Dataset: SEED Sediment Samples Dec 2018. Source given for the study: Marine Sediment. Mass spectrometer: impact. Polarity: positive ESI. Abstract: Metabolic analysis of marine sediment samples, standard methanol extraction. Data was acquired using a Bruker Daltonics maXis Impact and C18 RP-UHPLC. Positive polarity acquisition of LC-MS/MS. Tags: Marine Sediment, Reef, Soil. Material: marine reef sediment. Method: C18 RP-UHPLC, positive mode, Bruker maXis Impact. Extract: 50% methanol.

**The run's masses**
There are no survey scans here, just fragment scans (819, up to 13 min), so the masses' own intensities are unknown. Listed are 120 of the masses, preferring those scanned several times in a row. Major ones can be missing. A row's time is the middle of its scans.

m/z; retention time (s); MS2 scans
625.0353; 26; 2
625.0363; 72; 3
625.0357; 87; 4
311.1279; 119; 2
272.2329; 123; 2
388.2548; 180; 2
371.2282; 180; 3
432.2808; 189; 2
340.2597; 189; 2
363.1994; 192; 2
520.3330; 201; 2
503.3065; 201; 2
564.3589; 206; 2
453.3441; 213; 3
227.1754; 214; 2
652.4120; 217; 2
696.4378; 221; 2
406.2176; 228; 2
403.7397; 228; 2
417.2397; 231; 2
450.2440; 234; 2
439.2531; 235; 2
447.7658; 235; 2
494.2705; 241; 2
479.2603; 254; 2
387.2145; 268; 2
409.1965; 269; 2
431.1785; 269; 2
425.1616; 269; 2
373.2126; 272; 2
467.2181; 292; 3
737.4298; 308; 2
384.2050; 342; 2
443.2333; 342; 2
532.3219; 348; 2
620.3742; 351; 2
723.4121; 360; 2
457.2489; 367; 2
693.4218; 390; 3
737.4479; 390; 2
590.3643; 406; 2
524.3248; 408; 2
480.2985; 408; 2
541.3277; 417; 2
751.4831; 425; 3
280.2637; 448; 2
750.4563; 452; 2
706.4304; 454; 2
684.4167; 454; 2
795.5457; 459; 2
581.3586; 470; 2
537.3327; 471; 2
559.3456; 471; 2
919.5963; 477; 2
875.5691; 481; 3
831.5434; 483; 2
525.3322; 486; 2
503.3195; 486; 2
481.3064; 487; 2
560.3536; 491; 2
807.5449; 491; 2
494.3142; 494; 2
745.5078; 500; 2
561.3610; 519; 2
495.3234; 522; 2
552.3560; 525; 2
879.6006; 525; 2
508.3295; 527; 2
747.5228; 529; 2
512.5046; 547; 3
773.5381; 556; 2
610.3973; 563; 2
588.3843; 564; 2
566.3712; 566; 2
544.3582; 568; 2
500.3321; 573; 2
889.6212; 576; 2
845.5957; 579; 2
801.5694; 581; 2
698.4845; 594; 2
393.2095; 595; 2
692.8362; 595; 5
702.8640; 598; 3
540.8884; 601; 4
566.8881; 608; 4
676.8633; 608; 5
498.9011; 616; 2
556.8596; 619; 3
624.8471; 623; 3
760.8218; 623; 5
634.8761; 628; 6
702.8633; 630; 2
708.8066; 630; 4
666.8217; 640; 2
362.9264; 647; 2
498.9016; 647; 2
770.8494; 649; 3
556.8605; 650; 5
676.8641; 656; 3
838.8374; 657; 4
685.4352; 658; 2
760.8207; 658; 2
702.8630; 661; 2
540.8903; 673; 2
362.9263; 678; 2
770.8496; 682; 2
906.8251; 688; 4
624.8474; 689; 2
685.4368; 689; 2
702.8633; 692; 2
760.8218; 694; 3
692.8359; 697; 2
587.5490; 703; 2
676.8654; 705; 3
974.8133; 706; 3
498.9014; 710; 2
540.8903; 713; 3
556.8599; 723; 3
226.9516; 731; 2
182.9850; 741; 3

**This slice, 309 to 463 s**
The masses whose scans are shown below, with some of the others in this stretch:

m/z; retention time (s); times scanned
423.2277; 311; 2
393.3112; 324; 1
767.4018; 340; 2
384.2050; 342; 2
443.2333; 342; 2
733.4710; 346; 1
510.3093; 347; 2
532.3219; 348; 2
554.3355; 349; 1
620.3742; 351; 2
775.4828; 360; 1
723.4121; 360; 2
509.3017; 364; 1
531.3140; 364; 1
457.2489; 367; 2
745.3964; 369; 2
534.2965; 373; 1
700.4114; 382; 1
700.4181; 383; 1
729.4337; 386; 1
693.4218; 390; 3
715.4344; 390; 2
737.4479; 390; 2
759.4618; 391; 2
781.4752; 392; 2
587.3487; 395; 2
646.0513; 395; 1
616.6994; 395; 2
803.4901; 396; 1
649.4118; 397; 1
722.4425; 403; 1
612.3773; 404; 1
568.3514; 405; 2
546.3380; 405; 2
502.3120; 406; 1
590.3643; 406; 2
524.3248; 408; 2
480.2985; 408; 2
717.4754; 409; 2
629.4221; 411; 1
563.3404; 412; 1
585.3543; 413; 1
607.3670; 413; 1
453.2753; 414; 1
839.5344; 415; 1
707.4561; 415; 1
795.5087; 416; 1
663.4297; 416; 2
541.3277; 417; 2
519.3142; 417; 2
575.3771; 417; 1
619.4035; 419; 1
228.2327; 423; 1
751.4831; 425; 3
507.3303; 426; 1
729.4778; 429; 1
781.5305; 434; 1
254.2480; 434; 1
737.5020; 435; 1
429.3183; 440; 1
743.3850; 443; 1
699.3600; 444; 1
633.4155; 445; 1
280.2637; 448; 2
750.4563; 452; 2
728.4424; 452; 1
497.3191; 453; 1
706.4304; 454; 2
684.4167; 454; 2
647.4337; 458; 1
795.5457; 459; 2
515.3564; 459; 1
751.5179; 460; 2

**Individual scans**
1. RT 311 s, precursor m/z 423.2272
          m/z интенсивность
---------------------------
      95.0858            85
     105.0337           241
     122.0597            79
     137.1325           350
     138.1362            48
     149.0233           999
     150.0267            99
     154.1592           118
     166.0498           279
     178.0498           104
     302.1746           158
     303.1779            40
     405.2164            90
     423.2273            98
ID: C25H31N2O4+; most likely C25H30N2O4 as [M+H]+. No structure assigned. Class: Benzene and substituted derivatives.
Annotated peaks: 95.0858 = C7H11+; 105.0337 = C7H5O+; 122.0597 = C7H8NO+; 137.1325 = C10H17+; 149.0233 = C8H5O3+; 154.1592 = C10H20N+; 166.0498 = C8H8NO3+; 178.0498 = C9H8NO3+; 302.1746 = C18H24NO3+; 423.2273 = C25H31N2O4+ precursor

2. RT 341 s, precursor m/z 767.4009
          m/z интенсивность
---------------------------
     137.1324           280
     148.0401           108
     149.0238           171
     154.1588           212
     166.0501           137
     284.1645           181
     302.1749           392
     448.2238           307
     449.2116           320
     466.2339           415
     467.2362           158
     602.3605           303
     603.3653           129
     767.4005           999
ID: C44H55N4O8+; most likely C44H54N4O8 as [M+H]+. No structure assigned.
Annotated peaks: 137.1324 = C10H17+; 148.0401 = C8H6NO2+; 149.0238 = C8H5O3+; 154.1588 = C10H20N+; 166.0501 = C8H8NO3+; 284.1645 = C18H22NO2+; 302.1749 = C18H24NO3+; 448.2238 = C26H30N3O4+; 449.2116 = C31H29O3+; 466.2339 = C26H32N3O5+; 602.3605 = C36H48N3O5+; 767.4005 = C44H55N4O8+ precursor

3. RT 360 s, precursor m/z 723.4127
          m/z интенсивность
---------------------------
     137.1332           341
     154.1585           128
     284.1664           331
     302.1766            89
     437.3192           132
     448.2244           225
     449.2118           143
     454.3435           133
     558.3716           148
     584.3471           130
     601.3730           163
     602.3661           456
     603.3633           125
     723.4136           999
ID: C43H55N4O6+; most likely C43H54N4O6 as [M+H]+. No structure assigned.
Annotated peaks: 137.1332 = C10H17+; 154.1585 = C10H20N+; 302.1766 = C18H24NO3+; 448.2244 = C26H30N3O4+; 449.2118 = C31H29O3+; 454.3435 = C28H44N3O2+; 584.3471 = C36H46N3O4+; 602.3661 = C41H48NO3+; 723.4136 = C43H55N4O6+ precursor

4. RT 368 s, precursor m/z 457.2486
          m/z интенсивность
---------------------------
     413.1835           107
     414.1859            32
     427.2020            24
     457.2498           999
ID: Composition C29H33N2O3+; not identified further. This scan alone may not settle the call.

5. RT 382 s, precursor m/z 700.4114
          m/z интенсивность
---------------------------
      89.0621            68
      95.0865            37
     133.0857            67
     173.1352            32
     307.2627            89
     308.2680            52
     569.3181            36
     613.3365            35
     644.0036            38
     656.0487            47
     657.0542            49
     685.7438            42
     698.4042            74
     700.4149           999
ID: Tentative composition C32H62NO15+. The call may need more than this one scan.

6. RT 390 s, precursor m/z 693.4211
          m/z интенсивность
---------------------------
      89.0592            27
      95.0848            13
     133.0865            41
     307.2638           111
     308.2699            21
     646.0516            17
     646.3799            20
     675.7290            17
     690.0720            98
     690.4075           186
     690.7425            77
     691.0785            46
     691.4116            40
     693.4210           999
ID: Fragments with one fitting formula: 133.0865 C6H13O3+. Often a marker: 133.0865 (polyethylene glycol unit); isomers are possible. No formula scored well. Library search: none.

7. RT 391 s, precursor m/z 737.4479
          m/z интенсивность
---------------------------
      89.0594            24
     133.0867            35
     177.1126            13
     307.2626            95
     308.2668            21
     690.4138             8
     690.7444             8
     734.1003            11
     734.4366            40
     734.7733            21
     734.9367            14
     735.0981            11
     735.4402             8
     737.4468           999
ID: Fragments with one fitting formula: 133.0867 C6H13O3+, 89.0594 C4H9O2+. Often a marker: 133.0867 (polyethylene glycol unit), 89.0594 (polyethylene glycol unit); isomers are possible. No formula scored well. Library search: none.

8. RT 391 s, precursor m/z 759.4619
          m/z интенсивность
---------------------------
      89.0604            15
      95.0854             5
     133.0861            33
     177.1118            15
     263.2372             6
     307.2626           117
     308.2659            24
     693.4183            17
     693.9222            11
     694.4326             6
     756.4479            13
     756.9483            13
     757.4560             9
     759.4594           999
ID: Fragments with one fitting formula: 133.0861 C6H13O3+, 89.0604 C4H9O2+. Often a marker: 133.0861 (polyethylene glycol unit); isomers are possible. No formula scored well. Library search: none.

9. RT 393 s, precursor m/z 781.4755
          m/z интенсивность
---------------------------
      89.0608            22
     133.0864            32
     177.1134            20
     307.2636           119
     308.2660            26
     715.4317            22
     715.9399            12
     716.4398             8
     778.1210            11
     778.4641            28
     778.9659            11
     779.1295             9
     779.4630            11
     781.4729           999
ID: Tentative composition C42H69O13+. This scan alone may not settle the call.
Annotated peaks: 89.0608 = C4H9O2+; 133.0864 = C6H13O3+; 177.1134 = C8H17O4+; 307.2636 = C20H35O2+; 781.4729 = C42H69O13+ precursor

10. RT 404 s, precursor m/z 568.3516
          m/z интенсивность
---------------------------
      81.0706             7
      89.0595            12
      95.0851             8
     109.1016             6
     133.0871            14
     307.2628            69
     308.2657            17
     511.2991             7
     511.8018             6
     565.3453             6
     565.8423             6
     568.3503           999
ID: Fragments with one fitting formula: 109.1016 C8H13+, 95.0851 C7H11+, 89.0595 C4H9O2+, 81.0706 C6H9+. Often a marker: 89.0595 (polyethylene glycol unit); isomers are possible. No formula scored well. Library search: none.

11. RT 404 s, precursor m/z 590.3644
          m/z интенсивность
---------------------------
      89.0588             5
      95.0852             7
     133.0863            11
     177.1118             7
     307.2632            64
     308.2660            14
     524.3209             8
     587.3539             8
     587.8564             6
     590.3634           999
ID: Fragments with one fitting formula: 133.0863 C6H13O3+, 95.0852 C7H11+. Often a marker: 133.0863 (polyethylene glycol unit); isomers are possible. No formula scored well. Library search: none.

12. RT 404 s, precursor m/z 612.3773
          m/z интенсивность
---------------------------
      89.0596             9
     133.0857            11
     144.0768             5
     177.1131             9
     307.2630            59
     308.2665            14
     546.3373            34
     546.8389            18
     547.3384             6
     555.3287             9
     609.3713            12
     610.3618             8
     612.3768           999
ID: Fragments with one fitting formula: 144.0768 C5H10N3O2+, 89.0596 C4H9O2+. Often a marker: 89.0596 (polyethylene glycol unit); isomers are possible. No formula scored well. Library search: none.

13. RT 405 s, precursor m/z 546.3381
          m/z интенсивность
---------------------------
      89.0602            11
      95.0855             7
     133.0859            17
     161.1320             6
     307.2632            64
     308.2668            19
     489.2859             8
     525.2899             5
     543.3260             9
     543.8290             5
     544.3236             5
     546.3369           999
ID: Fragments with one fitting formula: 133.0859 C6H13O3+, 95.0855 C7H11+, 89.0602 C4H9O2+. Often a marker: 133.0859 (polyethylene glycol unit), 89.0602 (polyethylene glycol unit); isomers are possible. No formula scored well. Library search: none.

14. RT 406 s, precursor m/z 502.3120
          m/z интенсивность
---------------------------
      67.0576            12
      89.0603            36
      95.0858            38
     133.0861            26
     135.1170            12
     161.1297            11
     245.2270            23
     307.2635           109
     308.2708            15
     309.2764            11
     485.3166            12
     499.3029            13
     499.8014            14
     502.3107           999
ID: Fragments with one fitting formula: 135.1170 C10H15+, 133.0861 C6H13O3+, 95.0858 C7H11+, 89.0603 C4H9O2+. Often a marker: 133.0861 (polyethylene glycol unit), 89.0603 (polyethylene glycol unit); isomers are possible. Ranked ion formulas (unconfirmed): C24H44N3O8+ 0.16. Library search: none.

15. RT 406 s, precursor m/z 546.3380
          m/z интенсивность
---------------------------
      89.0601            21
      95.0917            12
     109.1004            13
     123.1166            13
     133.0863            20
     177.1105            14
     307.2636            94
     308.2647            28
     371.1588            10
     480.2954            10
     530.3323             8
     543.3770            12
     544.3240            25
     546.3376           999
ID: Fragments with one fitting formula: 133.0863 C6H13O3+, 123.1166 C9H15+, 89.0601 C4H9O2+. Often a marker: 133.0863 (polyethylene glycol unit), 89.0601 (polyethylene glycol unit); isomers are possible. No formula scored well. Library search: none.

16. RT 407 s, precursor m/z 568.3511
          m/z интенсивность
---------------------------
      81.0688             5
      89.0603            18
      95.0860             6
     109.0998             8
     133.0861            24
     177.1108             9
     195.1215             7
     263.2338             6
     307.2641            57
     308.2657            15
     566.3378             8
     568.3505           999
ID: Fragments with one fitting formula: 133.0861 C6H13O3+, 95.0860 C7H11+, 89.0603 C4H9O2+. Often a marker: 133.0861 (polyethylene glycol unit), 89.0603 (polyethylene glycol unit); isomers are possible. No formula scored well. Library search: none.

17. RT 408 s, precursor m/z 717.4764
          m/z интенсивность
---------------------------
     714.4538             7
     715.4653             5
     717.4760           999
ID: Tentative composition C44H66N2O4P+. This scan alone may not settle the call.

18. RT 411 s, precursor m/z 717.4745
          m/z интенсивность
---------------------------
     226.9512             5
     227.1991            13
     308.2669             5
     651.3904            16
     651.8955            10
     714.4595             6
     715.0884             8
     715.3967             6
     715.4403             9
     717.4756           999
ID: Tentative composition C44H66N2O4P+. This scan alone may not settle the call.

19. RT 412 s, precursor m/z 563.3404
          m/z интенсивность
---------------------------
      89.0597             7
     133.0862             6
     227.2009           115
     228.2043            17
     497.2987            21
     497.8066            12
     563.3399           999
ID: Fragments with one fitting formula: 133.0862 C6H13O3+, 89.0597 C4H9O2+. No formula scored well. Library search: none.

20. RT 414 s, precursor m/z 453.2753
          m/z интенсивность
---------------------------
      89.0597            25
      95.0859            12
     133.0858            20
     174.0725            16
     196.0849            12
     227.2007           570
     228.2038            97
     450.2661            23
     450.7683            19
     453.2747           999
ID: Tentatively Repaglinide, CCOc1cc(CC(=O)NC(CC(C)C)c2ccccc2N2CCCCC2)ccc1C(=O)O (C27H36N2O4, [M+H]+). This scan alone may not settle the call.
Annotated peaks: 227.2007 = C14H27O2+
Structure candidates for C27H36N2O4 [M+H]+, most likely first: 56% Repaglinide, CCOc1cc(CC(=O)NC(CC(C)C)c2ccccc2N2CCCCC2)ccc1C(=O)O; 44% other

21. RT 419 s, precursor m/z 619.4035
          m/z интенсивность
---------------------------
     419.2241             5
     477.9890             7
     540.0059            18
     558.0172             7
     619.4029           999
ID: Tentative composition C30H60NaO11+. This scan alone may not settle the call.

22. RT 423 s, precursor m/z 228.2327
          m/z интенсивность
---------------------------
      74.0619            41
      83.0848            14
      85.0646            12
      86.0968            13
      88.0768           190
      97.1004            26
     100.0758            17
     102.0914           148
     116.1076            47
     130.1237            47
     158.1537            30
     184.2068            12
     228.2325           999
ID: [M+H]+ of C14H29NO; probably Tetradecanamide, CCCCCCCCCCCCCC(N)=O or a near isomer. Class: Fatty Acyls.
Annotated peaks: 83.0848 = C6H11+; 85.0646 = C5H9O+; 86.0968 = C5H12N+; 88.0768 = C4H10NO+; 97.1004 = C7H13+; 100.0758 = C5H10NO+; 102.0914 = C5H12NO+; 116.1076 = C6H14NO+; 130.1237 = C7H16NO+; 158.1537 = C9H20NO+; 184.2068 = C12H26N+; 228.2325 = C14H30NO+ precursor

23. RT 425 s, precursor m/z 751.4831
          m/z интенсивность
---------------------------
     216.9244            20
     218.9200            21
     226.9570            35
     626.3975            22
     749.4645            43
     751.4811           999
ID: Tentative composition C36H72NaO14+. This scan alone may not settle the call.

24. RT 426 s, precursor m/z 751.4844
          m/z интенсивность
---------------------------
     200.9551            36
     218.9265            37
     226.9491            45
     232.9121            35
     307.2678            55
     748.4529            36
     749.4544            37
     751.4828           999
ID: Tentative composition C36H72NaO14+. This scan alone may not settle the call.

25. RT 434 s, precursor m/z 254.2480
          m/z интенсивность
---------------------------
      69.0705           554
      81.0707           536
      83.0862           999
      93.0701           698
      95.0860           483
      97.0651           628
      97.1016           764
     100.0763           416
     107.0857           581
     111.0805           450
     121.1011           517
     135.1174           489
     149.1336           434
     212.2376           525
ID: C16H32NO+; most likely C16H31NO as [M+H]+. No structure assigned. Class: Fatty Acyls.
Annotated peaks: 69.0705 = C5H9+; 81.0707 = C6H9+; 83.0862 = C6H11+; 93.0701 = C7H9+; 95.0860 = C7H11+; 97.0651 = C6H9O+; 97.1016 = C7H13+; 100.0763 = C5H10NO+; 107.0857 = C8H11+; 111.0805 = C7H11O+; 121.1011 = C9H13+; 135.1174 = C10H15+; 212.2376 = C14H30N+

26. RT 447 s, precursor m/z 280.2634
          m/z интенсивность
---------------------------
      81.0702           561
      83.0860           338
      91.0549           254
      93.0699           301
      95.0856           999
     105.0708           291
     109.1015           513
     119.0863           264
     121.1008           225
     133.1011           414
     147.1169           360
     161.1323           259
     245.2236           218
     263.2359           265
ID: A weak lead: FA 18:2 amide, C18H33NO, [M+H]+.
Annotated peaks: 81.0702 = C6H9+; 83.0860 = C6H11+; 91.0549 = C7H7+; 93.0699 = C7H9+; 95.0856 = C7H11+; 105.0708 = C8H9+; 109.1015 = C8H13+; 119.0863 = C9H11+; 121.1008 = C9H13+; 133.1011 = C10H13+; 147.1169 = C11H15+

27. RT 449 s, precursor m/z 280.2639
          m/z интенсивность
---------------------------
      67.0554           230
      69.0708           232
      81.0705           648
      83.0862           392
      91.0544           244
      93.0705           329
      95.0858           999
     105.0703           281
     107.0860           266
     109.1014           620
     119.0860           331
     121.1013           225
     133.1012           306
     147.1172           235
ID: A weak lead: FA 18:2 amide, C18H33NO, [M+H]+.
Annotated peaks: 69.0708 = C5H9+; 81.0705 = C6H9+; 83.0862 = C6H11+; 91.0544 = C7H7+; 93.0705 = C7H9+; 95.0858 = C7H11+; 105.0703 = C8H9+; 107.0860 = C8H11+; 109.1014 = C8H13+; 119.0860 = C9H11+; 121.1013 = C9H13+; 133.1012 = C10H13+; 147.1172 = C11H15+

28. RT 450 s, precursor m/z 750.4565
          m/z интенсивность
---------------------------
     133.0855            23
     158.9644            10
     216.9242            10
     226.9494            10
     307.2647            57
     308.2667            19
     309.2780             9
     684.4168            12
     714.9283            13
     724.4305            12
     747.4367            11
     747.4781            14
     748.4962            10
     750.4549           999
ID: No formula scored well. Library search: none.

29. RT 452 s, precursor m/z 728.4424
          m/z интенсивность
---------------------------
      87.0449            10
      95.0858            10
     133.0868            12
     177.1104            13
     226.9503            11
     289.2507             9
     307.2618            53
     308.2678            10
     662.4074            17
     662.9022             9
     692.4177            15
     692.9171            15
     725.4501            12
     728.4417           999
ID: Fragments with one fitting formula: 95.0858 C7H11+. No formula scored well. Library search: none.

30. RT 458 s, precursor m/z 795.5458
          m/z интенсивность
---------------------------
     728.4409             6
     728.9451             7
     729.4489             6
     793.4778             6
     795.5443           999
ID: Tentative composition C39H80NaO14+. This ion alone may not settle the call.

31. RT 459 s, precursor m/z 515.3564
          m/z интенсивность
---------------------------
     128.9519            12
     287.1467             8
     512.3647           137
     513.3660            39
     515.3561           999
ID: Tentative composition C26H52NaO8+.

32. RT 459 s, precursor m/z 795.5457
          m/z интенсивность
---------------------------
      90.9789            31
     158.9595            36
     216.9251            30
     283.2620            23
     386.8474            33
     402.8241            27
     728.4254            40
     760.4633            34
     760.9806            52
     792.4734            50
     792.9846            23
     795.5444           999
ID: Tentative composition C39H80NaO14+. This ion alone may not settle the call.

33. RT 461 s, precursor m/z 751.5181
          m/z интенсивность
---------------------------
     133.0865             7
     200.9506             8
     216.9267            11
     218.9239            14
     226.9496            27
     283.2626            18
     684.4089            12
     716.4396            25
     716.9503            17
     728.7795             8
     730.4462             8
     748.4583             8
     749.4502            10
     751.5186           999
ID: Tentative composition C37H76NaO13+. This ion alone may not settle the call.

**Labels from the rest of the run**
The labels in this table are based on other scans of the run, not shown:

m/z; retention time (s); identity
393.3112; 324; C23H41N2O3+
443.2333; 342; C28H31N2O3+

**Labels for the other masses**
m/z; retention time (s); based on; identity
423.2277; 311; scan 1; probably C25H30N2O4 [M+H]+
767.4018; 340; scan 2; probably C44H54N4O8 [M+H]+
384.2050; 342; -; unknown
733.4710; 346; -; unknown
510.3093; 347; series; likely a PEG-type polymer or detergent, in a series with steps of C2H4O
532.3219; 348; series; likely a PEG-type polymer or detergent, in a series with steps of C2H4O
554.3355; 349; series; likely a PEG-type polymer or detergent, in a series with steps of C2H4O
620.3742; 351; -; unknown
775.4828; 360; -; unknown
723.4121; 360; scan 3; probably C43H54N4O6 [M+H]+
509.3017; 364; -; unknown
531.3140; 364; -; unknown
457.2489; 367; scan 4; probably C29H33N2O3+
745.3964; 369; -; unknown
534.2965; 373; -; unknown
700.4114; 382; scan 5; tentatively C32H62NO15+
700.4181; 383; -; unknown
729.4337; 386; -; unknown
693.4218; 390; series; likely a PEG-type polymer or detergent, in a series with steps of C2H4O
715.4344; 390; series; likely a PEG-type polymer or detergent, in a series with steps of C2H4O
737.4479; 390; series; likely a PEG-type polymer or detergent, in a series with steps of C2H4O
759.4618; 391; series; likely a PEG-type polymer or detergent, in a series with steps of C2H4O
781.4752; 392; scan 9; tentatively C42H69O13+, in a PEG-type series, so probably a contaminant
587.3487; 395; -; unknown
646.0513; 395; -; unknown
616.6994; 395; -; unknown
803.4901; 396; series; likely a PEG-type polymer or detergent, in a series with steps of C2H4O
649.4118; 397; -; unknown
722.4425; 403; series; likely a PEG-type polymer or detergent, in a series with steps of C2H4O
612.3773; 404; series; likely a PEG-type polymer or detergent, in a series with steps of C2H4O
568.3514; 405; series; likely a PEG-type polymer or detergent, in a series with steps of C2H4O
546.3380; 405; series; likely a PEG-type polymer or detergent, in a series with steps of C2H4O
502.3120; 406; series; likely a PEG-type polymer or detergent, in a series with steps of C2H4O
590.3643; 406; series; likely a PEG-type polymer or detergent, in a series with steps of C2H4O
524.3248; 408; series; likely a PEG-type polymer or detergent, in a series with steps of C2H4O
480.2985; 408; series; likely a PEG-type polymer or detergent, in a series with steps of C2H4O
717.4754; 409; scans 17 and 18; tentatively C44H66N2O4P+
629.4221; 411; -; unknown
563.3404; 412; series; likely a PEG-type polymer or detergent, in a series with steps of C2H4O
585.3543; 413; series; likely a PEG-type polymer or detergent, in a series with steps of C2H4O
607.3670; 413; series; likely a PEG-type polymer or detergent, in a series with steps of C2H4O
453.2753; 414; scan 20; tentatively Repaglinide, C27H36N2O4 [M+H]+
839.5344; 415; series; likely a PEG-type polymer or detergent, in a series with steps of C2H4O
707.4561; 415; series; likely a PEG-type polymer or detergent, in a series with steps of C2H4O
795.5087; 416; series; likely a PEG-type polymer or detergent, in a series with steps of C2H4O
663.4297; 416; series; likely a PEG-type polymer or detergent, in a series with steps of C2H4O
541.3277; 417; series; likely a PEG-type polymer or detergent, in a series with steps of C2H4O
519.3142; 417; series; likely a PEG-type polymer or detergent, in a series with steps of C2H4O
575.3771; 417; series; likely a PEG-type polymer or detergent, in a series with steps of C2H4O
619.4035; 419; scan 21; tentatively C30H60NaO11+, in a PEG-type series, so probably a contaminant
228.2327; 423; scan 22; likely Tetradecanamide or an isomer, C14H29NO [M+H]+, usually a lab contaminant
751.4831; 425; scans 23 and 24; tentatively C36H72NaO14+, in a PEG-type series, so probably a contaminant
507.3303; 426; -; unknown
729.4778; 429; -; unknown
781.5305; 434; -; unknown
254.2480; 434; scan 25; probably C16H31NO [M+H]+
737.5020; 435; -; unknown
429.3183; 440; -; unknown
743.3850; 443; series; likely a PEG-type polymer or detergent, in a series with steps of C2H4O
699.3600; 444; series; likely a PEG-type polymer or detergent, in a series with steps of C2H4O
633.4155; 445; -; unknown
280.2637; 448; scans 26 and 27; tentatively FA 18:2 amide, C18H33NO [M+H]+
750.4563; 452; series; likely a PEG-type polymer or detergent, in a series with steps of C2H4O
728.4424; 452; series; likely a PEG-type polymer or detergent, in a series with steps of C2H4O
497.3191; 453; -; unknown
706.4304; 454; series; likely a PEG-type polymer or detergent, in a series with steps of C2H4O
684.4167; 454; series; likely a PEG-type polymer or detergent, in a series with steps of C2H4O
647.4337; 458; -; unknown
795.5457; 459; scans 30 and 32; tentatively C39H80NaO14+
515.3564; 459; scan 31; tentatively C26H52NaO8+
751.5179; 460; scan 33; tentatively C37H76NaO13+